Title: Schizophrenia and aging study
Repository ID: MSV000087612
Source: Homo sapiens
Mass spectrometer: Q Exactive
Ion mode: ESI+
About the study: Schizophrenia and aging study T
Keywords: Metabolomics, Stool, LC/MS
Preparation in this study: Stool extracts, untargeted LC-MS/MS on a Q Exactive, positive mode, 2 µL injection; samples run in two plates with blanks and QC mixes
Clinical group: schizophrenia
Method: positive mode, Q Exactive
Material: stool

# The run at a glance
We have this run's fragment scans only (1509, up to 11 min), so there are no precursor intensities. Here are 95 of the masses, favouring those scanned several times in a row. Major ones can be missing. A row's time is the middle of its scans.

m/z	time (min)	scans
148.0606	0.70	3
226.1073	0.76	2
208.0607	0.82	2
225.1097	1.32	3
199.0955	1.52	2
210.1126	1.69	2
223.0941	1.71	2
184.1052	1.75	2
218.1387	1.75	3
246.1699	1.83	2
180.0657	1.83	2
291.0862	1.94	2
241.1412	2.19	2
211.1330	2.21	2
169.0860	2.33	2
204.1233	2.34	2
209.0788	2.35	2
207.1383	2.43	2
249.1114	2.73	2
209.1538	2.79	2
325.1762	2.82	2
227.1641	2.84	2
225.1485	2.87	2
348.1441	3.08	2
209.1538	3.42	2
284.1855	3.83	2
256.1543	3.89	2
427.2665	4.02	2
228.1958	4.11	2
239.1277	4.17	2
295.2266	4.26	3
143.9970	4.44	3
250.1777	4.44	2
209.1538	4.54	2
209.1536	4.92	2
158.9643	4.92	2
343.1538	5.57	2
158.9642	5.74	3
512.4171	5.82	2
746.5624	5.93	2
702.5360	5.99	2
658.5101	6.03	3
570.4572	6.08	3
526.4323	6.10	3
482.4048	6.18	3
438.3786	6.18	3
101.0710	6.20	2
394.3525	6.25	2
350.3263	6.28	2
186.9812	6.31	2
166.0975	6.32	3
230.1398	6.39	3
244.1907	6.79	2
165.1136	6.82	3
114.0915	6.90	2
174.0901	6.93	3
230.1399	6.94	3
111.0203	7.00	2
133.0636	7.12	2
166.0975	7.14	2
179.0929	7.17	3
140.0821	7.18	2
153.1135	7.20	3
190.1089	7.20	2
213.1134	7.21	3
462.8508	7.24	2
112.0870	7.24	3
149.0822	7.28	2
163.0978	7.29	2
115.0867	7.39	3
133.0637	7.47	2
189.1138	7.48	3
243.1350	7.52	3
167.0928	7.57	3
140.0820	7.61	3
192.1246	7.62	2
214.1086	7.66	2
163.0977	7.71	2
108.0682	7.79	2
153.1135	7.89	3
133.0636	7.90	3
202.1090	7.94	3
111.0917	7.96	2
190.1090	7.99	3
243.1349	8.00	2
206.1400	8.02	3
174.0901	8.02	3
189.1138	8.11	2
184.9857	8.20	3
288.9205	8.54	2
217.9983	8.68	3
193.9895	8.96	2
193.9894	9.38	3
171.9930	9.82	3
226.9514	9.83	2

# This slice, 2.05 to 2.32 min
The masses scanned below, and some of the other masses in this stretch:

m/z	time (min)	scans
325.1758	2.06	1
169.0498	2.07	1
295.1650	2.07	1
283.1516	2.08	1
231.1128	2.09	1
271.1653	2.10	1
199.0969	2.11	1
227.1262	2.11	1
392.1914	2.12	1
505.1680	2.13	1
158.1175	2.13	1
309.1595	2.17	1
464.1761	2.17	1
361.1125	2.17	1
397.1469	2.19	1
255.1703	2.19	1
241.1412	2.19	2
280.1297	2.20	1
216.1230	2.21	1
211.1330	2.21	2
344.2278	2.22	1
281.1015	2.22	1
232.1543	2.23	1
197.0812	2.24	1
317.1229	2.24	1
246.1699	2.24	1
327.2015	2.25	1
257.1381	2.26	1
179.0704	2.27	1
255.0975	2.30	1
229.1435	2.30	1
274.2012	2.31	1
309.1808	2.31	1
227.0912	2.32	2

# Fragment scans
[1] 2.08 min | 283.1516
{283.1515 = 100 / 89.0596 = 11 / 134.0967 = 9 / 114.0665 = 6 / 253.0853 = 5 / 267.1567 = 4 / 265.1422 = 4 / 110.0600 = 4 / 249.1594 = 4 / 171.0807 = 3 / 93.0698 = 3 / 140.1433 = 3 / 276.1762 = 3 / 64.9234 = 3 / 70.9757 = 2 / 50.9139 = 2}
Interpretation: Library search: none. Candidate ion formulas, none certain: C11H19N6O3+, score 0.66. The first would be C11H18N6O3 as [M+H]+. Under C11H19N6O3+: fragment formulas: 114.0665 C4H8N3O+, 110.0600 C6H8NO+, 93.0698 C7H9+. Neutral losses: H2O to 265.1422.

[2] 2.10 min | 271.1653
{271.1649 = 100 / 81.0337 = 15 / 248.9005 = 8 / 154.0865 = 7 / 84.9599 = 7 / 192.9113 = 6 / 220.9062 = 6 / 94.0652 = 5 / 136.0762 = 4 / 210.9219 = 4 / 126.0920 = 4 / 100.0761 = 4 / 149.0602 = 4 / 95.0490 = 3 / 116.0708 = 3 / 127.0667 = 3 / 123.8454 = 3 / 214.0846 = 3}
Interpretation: Best ion formula, uncertain: C13H23N2O4+. A better scan would help confirm this. Estimated probability 0.77.
Peaks:
- 81.0337 C5H5O+
- 94.0652 C6H8N+
- 95.0490 C6H7O+
- 100.0761 C5H10NO+
- 116.0708 C5H10NO2+
- 126.0920 C7H12NO+
- 136.0762 C8H10NO+
- 149.0602 C9H9O2+
- 154.0865 C8H12NO2+
- 271.1649 C13H23N2O4+ precursor

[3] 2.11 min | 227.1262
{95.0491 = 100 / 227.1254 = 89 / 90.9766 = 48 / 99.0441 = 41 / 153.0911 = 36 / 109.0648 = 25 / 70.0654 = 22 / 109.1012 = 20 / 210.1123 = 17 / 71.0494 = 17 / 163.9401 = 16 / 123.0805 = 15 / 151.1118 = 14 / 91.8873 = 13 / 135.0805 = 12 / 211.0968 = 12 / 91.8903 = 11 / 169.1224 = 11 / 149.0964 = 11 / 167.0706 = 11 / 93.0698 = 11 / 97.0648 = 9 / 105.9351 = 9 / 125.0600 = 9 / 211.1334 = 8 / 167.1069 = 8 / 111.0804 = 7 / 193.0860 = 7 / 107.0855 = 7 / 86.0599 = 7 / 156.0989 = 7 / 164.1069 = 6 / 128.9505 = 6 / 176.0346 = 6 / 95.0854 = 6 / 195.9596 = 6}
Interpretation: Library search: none. No confident formula. Fragments with one fitting formula: 169.1224 C10H17O2+, 167.1069 C10H15O2+, 167.0706 C9H11O3+, 164.1069 C10H14NO+, 153.0911 C9H13O2+, 151.1118 C10H15O+, 149.0964 C10H13O+, 135.0805 C9H11O+, 125.0600 C7H9O2+, 123.0805 C8H11O+, 111.0804 C7H11O+, 109.1012 C8H13+, 109.0648 C7H9O+, 107.0855 C8H11+, 99.0441 C5H7O2+, 97.0648 C6H9O+, 95.0854 C7H11+, 95.0491 C6H7O+, 93.0698 C7H9+, 71.0494 C4H7O+, 70.0654 C4H8N+. Often a marker: 70.0654 (proline immonium); isomers are possible.

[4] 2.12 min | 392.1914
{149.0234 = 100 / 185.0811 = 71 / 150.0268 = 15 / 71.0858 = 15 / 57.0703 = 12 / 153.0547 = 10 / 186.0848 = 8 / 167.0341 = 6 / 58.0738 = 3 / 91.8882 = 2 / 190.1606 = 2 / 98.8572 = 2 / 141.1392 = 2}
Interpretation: Best ion formula, uncertain: C17H30NO9+. Estimated probability 0.60.
Peaks:
- 57.0703 C4H9+
- 71.0858 C5H11+
- 149.0234 C8H5O3+
- 153.0547 C8H9O3+
- 167.0341 C8H7O4+
- 185.0811 C9H13O4+

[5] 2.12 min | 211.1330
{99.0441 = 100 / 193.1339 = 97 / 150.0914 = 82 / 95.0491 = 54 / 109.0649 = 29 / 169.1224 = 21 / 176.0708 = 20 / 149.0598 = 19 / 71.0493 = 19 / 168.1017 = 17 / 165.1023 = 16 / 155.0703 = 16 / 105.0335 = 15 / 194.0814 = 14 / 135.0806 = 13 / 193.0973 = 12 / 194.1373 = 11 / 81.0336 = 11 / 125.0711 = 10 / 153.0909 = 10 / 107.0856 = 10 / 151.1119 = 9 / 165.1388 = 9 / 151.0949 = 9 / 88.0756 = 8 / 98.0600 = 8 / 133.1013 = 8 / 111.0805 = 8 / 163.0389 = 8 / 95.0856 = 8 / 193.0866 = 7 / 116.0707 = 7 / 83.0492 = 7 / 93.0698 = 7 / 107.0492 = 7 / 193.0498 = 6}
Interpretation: Likely formula C12H18O3 ([M+H]+, ion C12H19O3+). Estimated probability 0.84.
Peaks:
- 71.0493 C4H7O+
- 81.0336 C5H5O+
- 83.0492 C5H7O+
- 93.0698 C7H9+
- 95.0491 C6H7O+
- 95.0856 C7H11+
- 99.0441 C5H7O2+
- 105.0335 C7H5O+
- 107.0492 C7H7O+
- 107.0856 C8H11+
- 109.0649 C7H9O+
- 111.0805 C7H11O+
- 133.1013 C10H13+ loss of C2H6O3
- 135.0806 C9H11O+ loss of C3H8O2
- 149.0598 C9H9O2+
- 151.1119 C10H15O+ loss of C2H4O2
- 153.0909 C9H13O2+ loss of C3H6O
- 155.0703 C8H11O3+ loss of C4H8
- 169.1224 C10H17O2+ loss of C2H2O

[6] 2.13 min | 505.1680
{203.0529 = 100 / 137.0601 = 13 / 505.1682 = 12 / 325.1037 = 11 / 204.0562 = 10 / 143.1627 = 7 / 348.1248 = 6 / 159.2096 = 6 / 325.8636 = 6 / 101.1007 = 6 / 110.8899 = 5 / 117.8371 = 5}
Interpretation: Tentatively Hovetrichoside A, COc1cc(C(CO)C(OC2OC(CO)C(O)C(O)C2O)c2ccc(O)c(OC)c2)ccc1O or a related isomer (C23H30O11, [M+Na]+). Estimated probability 0.59. Class: Stilbenes.
Peaks:
- 137.0601 C8H9O2+
- 203.0529 C6H12NaO6+
- 505.1682 C23H30NaO11+ precursor

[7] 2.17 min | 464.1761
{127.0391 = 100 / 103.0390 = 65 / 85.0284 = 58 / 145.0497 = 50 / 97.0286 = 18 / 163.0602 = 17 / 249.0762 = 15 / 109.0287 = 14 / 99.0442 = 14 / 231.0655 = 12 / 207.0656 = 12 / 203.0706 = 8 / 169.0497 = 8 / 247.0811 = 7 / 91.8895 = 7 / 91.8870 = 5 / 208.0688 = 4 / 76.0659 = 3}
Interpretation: Tentatively COc1cc(OC2OC(COC(=O)CC(C)(O)CC(=O)O)C(O)C(O)C2O)ccc1O or a related isomer (C19H26O12, [M+NH4]+). Estimated probability 0.50.
Peaks:
- 85.0284 C4H5O2+
- 97.0286 C5H5O2+
- 99.0442 C5H7O2+
- 103.0390 C4H7O3+
- 109.0287 C6H5O2+
- 127.0391 C6H7O3+
- 145.0497 C6H9O4+
- 163.0602 C6H11O5+
- 169.0497 C8H9O4+
- 203.0706 C12H11O3+
- 207.0656 C11H11O4+
- 231.0655 C13H11O4+
- 247.0811 C10H15O7+
- 249.0762 C13H13O5+
Structure candidates for C19H26O12 [M+NH4]+, most likely first:
- COc1cc(OC2OC(COC(=O)CC(C)(O)CC(=O)O)C(O)C(O)C2O)ccc1O: 28%
- not listed: 72%

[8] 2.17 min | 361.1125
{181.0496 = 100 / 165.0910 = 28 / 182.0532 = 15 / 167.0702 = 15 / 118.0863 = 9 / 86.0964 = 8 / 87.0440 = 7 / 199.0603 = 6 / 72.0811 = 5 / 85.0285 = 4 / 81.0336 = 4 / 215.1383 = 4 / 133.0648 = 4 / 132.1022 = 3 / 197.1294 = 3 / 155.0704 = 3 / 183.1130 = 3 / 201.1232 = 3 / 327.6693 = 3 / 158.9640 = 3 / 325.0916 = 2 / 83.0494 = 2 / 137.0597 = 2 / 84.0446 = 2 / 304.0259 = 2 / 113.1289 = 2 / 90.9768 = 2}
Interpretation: Tentatively COc1cc(C(=O)OCC2OC(O)C(O)C(O)C2O)cc(OC)c1O or a related isomer (C15H20O10, [M+H]+). Estimated probability 0.50.
Peaks:
- 81.0336 C5H5O+
- 85.0285 C4H5O2+
- 87.0440 C4H7O2+
- 165.0910 C10H13O2+
- 167.0702 C9H11O3+
- 181.0496 C9H9O4+
- 199.0603 C9H11O5+
Structure candidates for C15H20O10 [M+H]+, most likely first:
- COc1cc(C(=O)OCC2OC(O)C(O)C(O)C2O)cc(OC)c1O: 29%
- not listed: 71%

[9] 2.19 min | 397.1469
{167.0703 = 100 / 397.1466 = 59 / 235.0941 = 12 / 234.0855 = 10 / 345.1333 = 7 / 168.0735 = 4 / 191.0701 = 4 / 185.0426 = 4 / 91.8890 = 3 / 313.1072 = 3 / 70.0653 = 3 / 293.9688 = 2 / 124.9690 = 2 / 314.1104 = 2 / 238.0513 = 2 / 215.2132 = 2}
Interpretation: Tentatively Dihydrosyringin, COc1cc(CCCO)cc(OC)c1OC1OC(CO)C(O)C(O)C1O or a related isomer (C17H26O9, [M+Na]+). A better scan would help confirm this. Estimated probability 0.51.
Peaks:
- 167.0703 C9H11O3+
- 185.0426 C6H10NaO5+
- 191.0701 C11H11O3+
- 234.0855 C11H15NaO4+•
- 235.0941 C11H16NaO4+
- 397.1466 C17H26NaO9+ precursor
Structure candidates for C17H26O9 [M+Na]+, most likely first:
- Dihydrosyringin, COc1cc(CCCO)cc(OC)c1OC1OC(CO)C(O)C(O)C1O: 35%
- not listed: 65%

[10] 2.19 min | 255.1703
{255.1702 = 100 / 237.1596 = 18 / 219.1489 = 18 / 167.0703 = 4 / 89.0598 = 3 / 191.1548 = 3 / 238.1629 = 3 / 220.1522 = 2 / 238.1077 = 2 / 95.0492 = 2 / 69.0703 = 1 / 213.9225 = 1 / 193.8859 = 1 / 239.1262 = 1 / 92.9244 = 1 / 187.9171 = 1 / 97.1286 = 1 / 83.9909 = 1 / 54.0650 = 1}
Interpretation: Ion formula C13H23N2O3+; adduct and structure open. Estimated probability 0.98.
Peaks:
- 69.0703 C5H9+
- 95.0492 C6H7O+
- 167.0703 C9H11O3+ loss of C4H12N2
- 191.1548 C12H19N2+ loss of CH2O2 + H2O
- 219.1489 C13H19N2O+ loss of 2 H2O
- 237.1596 C13H21N2O2+ loss of H2O
- 255.1702 C13H23N2O3+ precursor
Structure candidates for C13H22N2O3 [M+H]+, most likely first:
- O=C(O)CCCCCCCCC(O)c1cnc[nH]1 (in silico): 11%
- not listed: 89%

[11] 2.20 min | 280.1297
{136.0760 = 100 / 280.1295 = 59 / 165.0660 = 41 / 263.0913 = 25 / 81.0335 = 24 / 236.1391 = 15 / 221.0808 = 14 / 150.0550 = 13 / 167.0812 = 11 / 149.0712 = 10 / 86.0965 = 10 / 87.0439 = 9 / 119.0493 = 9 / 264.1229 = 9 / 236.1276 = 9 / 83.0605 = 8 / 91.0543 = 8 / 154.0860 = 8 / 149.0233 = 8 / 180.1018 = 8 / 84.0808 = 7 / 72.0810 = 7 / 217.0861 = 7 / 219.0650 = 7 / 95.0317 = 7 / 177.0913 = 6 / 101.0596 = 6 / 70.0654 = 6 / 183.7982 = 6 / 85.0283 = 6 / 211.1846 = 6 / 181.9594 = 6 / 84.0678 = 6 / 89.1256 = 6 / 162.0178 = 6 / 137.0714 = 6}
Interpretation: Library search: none. Candidate ion formulas, none certain: C13H18N3O4+, score 0.12. Neutral losses: CO2 to 236.1391. Fragments with one fitting formula: 167.0812 C8H11N2O2+, 154.0860 C8H12NO2+, 137.0714 C7H9N2O+, 136.0760 C8H10NO+, 101.0596 C5H9O2+, 91.0543 C7H7+, 87.0439 C4H7O2+, 86.0965 C5H12N+, 85.0283 C4H5O2+, 84.0808 C5H10N+, 83.0605 C4H7N2+, 81.0335 C5H5O+, 72.0810 C4H10N+, 70.0654 C4H8N+. Often a marker: 136.0760 (tyrosine immonium); isomers are possible.

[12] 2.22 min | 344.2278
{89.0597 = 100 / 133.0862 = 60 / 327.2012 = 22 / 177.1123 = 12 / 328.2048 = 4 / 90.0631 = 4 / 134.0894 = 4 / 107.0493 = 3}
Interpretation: C14H30O8, seen as [M+NH4]+; assigned to heptaethylene glycol, OCCOCCOCCOCCOCCOCCOCCO. Estimated probability 0.96. Class: Organooxygen compounds.
Peaks:
- 89.0597 C4H9O2+
- 133.0862 C6H13O3+
- 177.1123 C8H17O4+
- 327.2012 C14H31O8+ loss of NH3
Structure candidates for C14H30O8 [M+NH4]+, most likely first:
- heptaethylene glycol, OCCOCCOCCOCCOCCOCCOCCO: 96%
- not listed: 4%

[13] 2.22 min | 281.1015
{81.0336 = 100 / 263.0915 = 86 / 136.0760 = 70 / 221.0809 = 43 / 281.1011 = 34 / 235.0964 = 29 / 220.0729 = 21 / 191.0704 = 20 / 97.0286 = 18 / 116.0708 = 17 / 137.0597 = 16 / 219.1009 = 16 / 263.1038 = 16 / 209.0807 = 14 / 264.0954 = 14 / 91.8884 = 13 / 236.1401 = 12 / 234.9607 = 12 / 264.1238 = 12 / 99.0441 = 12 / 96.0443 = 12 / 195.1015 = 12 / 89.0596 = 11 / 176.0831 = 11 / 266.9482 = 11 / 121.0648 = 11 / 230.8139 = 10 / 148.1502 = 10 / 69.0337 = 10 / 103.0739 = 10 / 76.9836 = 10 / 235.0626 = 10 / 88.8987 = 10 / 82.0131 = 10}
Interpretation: Best ion formula, uncertain: C14H17O6+. Estimated probability 0.59.
Peaks:
- 69.0337 C4H5O+
- 81.0336 C5H5O+
- 89.0596 C4H9O2+
- 97.0286 C5H5O2+
- 99.0441 C5H7O2+
- 121.0648 C8H9O+
- 137.0597 C8H9O2+
- 176.0831 C11H12O2+•
- 191.0704 C11H11O3+ loss of C3H6O3
- 195.1015 C11H15O3+ loss of C3H2O3
- 209.0807 C11H13O4+ loss of C3H4O2
- 219.1009 C13H15O3+ loss of CH2O3
- 220.0729 C12H12O4+•
- 221.0809 C12H13O4+ loss of C2H4O2
- 235.0964 C13H15O4+ loss of CH2O2
- 263.0915 C14H15O5+ loss of H2O
- 281.1011 C14H17O6+ precursor

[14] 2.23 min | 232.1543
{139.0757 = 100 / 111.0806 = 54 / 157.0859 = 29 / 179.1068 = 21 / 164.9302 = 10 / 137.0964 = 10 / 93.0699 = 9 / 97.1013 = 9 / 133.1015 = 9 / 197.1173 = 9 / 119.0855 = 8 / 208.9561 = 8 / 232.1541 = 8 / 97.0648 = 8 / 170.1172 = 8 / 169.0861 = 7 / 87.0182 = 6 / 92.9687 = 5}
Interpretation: Ion formula C11H22NO4+; adduct and structure open. Estimated probability 1.00.
Peaks:
- 93.0699 C7H9+
- 97.0648 C6H9O+
- 97.1013 C7H13+
- 111.0806 C7H11O+
- 119.0855 C9H11+
- 133.1015 C10H13+
- 137.0964 C9H13O+
- 139.0757 C8H11O2+
- 157.0859 C8H13O3+ loss of C3H9NO
- 169.0861 C9H13O3+
- 170.1172 C9H16NO2+ loss of C2H6O2
- 179.1068 C11H15O2+ loss of 2 H2O + NH3
- 197.1173 C11H17O3+ loss of H2O + NH3
- 232.1541 C11H22NO4+ precursor

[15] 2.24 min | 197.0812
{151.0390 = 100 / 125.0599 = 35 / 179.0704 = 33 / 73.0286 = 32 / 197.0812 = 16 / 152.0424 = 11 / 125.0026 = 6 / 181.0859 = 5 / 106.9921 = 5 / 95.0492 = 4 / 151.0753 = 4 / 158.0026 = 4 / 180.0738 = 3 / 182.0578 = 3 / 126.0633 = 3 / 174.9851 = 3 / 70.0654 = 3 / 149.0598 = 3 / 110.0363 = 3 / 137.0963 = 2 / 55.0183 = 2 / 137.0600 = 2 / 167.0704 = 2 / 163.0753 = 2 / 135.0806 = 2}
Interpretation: Ion formula C10H13O4+; adduct and structure open. Estimated probability 1.00. Class: Organooxygen compounds.
Peaks:
- 73.0286 C3H5O2+
- 95.0492 C6H7O+
- 125.0599 C7H9O2+ loss of C3H4O2
- 151.0390 C8H7O3+ loss of C2H6O
- 179.0704 C10H11O3+ loss of H2O
- 197.0812 C10H13O4+ precursor

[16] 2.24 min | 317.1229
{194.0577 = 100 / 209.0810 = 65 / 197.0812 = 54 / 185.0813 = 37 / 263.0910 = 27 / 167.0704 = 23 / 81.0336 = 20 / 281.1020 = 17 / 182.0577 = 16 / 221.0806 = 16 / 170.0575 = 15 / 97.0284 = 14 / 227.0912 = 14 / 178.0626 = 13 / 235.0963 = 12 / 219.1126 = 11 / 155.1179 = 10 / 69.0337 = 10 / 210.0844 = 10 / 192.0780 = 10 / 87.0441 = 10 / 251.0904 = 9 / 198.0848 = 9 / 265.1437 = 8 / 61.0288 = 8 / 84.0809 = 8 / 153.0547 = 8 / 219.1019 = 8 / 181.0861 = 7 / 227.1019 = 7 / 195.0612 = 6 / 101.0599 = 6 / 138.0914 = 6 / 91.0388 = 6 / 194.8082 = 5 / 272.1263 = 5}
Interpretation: Likely formula C14H20O8 ([M+H]+, ion C14H21O8+). Estimated probability 0.94.
Peaks:
- 61.0288 C2H5O2+
- 69.0337 C4H5O+
- 81.0336 C5H5O+
- 87.0441 C4H7O2+
- 91.0388 C3H7O3+
- 97.0284 C5H5O2+
- 101.0599 C5H9O2+
- 153.0547 C8H9O3+
- 167.0704 C9H11O3+
- 170.0575 C8H10O4+•
- 178.0626 C10H10O3+•
- 181.0861 C10H13O3+
- 182.0577 C9H10O4+•
- 185.0813 C9H13O4+
- 194.0577 C10H10O4+•
- 197.0812 C10H13O4+
- 209.0810 C11H13O4+
- 219.1019 C13H15O3+
- 221.0806 C12H13O4+
- 227.0912 C11H15O5+ loss of C3H6O3
- 235.0963 C13H15O4+
- 263.0910 C14H15O5+ loss of 3 H2O
- 281.1020 C14H17O6+ loss of 2 H2O

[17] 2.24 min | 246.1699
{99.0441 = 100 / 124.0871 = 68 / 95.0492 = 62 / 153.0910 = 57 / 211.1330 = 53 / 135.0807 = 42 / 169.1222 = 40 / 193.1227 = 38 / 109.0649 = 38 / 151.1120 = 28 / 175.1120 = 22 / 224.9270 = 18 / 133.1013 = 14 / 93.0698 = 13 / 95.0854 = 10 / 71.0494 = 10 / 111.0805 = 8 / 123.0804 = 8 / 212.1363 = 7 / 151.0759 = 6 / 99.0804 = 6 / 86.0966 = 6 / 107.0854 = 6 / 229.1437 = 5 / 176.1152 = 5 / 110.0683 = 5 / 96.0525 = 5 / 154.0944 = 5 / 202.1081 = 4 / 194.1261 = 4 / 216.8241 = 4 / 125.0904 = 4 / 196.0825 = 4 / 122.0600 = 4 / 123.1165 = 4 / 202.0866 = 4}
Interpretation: Likely formula C12H20O4 ([M+NH4]+, ion C12H24NO4+). Estimated probability 0.94.
Peaks:
- 71.0494 C4H7O+
- 93.0698 C7H9+
- 95.0492 C6H7O+
- 95.0854 C7H11+
- 99.0441 C5H7O2+
- 99.0804 C6H11O+
- 107.0854 C8H11+
- 109.0649 C7H9O+
- 111.0805 C7H11O+
- 123.0804 C8H11O+
- 133.1013 C10H13+
- 135.0807 C9H11O+
- 151.0759 C9H11O2+
- 151.1120 C10H15O+
- 153.0910 C9H13O2+
- 169.1222 C10H17O2+ loss of C2H7NO2
- 175.1120 C12H15O+
- 193.1227 C12H17O2+ loss of 2 H2O + NH3
- 202.1081 C9H16NO4+ loss of C3H8
- 211.1330 C12H19O3+ loss of H2O + NH3
- 229.1437 C12H21O4+ loss of NH3

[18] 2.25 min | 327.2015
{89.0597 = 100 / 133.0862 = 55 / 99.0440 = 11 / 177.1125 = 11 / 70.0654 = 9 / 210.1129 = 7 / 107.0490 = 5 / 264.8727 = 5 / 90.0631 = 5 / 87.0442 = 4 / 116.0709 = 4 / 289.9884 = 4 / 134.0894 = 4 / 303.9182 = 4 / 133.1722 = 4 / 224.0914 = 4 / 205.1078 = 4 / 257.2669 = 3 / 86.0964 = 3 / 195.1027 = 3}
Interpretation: Elutes with scan 12, and together they fit one molecule, C14H30O8, as [M+NH4]+ there and [M+H]+ here. C14H30O8, seen as [M+H]+; assigned to heptaethylene glycol, OCCOCCOCCOCCOCCOCCOCCO. Estimated probability 0.97. Class: Organooxygen compounds.
Peaks:
- 87.0442 C4H7O2+
- 89.0597 C4H9O2+
- 99.0440 C5H7O2+
- 107.0490 C7H7O+
- 133.0862 C6H13O3+
- 177.1125 C8H17O4+
Structure candidates for C14H30O8 [M+H]+, most likely first:
- heptaethylene glycol, OCCOCCOCCOCCOCCOCCOCCO: 97%
- not listed: 3%

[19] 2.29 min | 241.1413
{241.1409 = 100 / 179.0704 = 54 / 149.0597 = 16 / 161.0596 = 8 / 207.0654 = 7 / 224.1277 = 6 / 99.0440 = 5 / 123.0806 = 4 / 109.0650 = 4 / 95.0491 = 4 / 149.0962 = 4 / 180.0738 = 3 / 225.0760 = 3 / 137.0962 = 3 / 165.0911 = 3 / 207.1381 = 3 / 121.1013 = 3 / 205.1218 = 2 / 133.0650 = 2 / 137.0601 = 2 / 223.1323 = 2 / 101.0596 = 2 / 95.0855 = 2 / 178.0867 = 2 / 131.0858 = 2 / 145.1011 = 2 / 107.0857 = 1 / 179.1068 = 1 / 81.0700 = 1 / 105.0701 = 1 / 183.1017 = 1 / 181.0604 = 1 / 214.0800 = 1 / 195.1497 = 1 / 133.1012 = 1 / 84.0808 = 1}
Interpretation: Ion formula C11H22NaO4+; adduct and structure open. Another ion of the same compound would help confirm this.

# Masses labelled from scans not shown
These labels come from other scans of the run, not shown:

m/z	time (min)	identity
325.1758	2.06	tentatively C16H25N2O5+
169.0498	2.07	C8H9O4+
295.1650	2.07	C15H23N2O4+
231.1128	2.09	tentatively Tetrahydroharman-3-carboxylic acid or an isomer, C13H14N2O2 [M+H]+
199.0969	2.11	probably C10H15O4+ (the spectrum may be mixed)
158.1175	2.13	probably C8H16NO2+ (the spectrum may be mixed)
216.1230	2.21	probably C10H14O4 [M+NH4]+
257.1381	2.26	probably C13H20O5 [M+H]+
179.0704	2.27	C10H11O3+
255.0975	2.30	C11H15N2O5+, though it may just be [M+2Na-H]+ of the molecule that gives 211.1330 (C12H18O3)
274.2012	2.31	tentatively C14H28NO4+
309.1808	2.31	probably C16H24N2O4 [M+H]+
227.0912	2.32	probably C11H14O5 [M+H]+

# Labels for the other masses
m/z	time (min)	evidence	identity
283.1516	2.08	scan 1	no label
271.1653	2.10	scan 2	tentatively C13H23N2O4+
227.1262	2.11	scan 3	no label
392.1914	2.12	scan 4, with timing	probably [M+NH4]+ of the molecule that gives 397.1469 (tentatively Dihydrosyringin or an isomer)
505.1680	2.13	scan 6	tentatively Hovetrichoside A or an isomer, C23H30O11 [M+Na]+
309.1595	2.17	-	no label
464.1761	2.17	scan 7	tentatively COc1cc(OC2OC(COC(=O)CC(C)(O)CC(=O)O)C(O)C(O)C2O)ccc1O or an isomer, C19H26O12 [M+NH4]+
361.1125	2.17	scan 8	tentatively COc1cc(C(=O)OCC2OC(O)C(O)C(O)C2O)cc(OC)c1O or an isomer, C15H20O10 [M+H]+
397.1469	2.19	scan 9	tentatively Dihydrosyringin or an isomer, C17H26O9 [M+Na]+
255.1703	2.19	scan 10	C13H23N2O3+
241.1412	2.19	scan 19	probably C11H22NaO4+
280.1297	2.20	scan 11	no label
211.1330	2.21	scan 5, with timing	probably [M+H-H2O]+ of the molecule that gives 246.1699 (C12H20O4)
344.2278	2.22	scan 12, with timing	probably [M+NH4]+ of the molecule that gives 327.2015 (heptaethylene glycol), usually a lab contaminant
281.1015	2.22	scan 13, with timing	probably [M+H-2H2O]+ of the molecule that gives 317.1229 (C14H20O8)
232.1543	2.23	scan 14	C11H22NO4+
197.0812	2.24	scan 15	C10H13O4+
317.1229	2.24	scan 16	probably C14H20O8 [M+H]+
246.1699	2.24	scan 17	probably C12H20O4 [M+NH4]+
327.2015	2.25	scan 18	heptaethylene glycol, C14H30O8 [M+H]+, usually a lab contaminant
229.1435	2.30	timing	probably [M+H]+ of the molecule that gives 246.1699 (C12H20O4)

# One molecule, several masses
- At 2.19 min, 2 masses probably come from one molecule, tentatively Dihydrosyringin or an isomer (C17H26O9): 397.1469 [M+Na]+ and 392.1914 [M+NH4]+.
- At 2.24 min, 2 masses probably come from one molecule, C14H20O8: 317.1229 [M+H]+ and 281.1015 [M+H-2H2O]+.
- At 2.24 min, 3 masses probably come from one molecule, C12H20O4: 246.1699 [M+NH4]+, 229.1435 [M+H]+ and 211.1330 [M+H-H2O]+.
- At 2.25 min, 2 masses probably come from one molecule, heptaethylene glycol (C14H30O8), usually a lab contaminant: 327.2015 [M+H]+ and 344.2278 [M+NH4]+.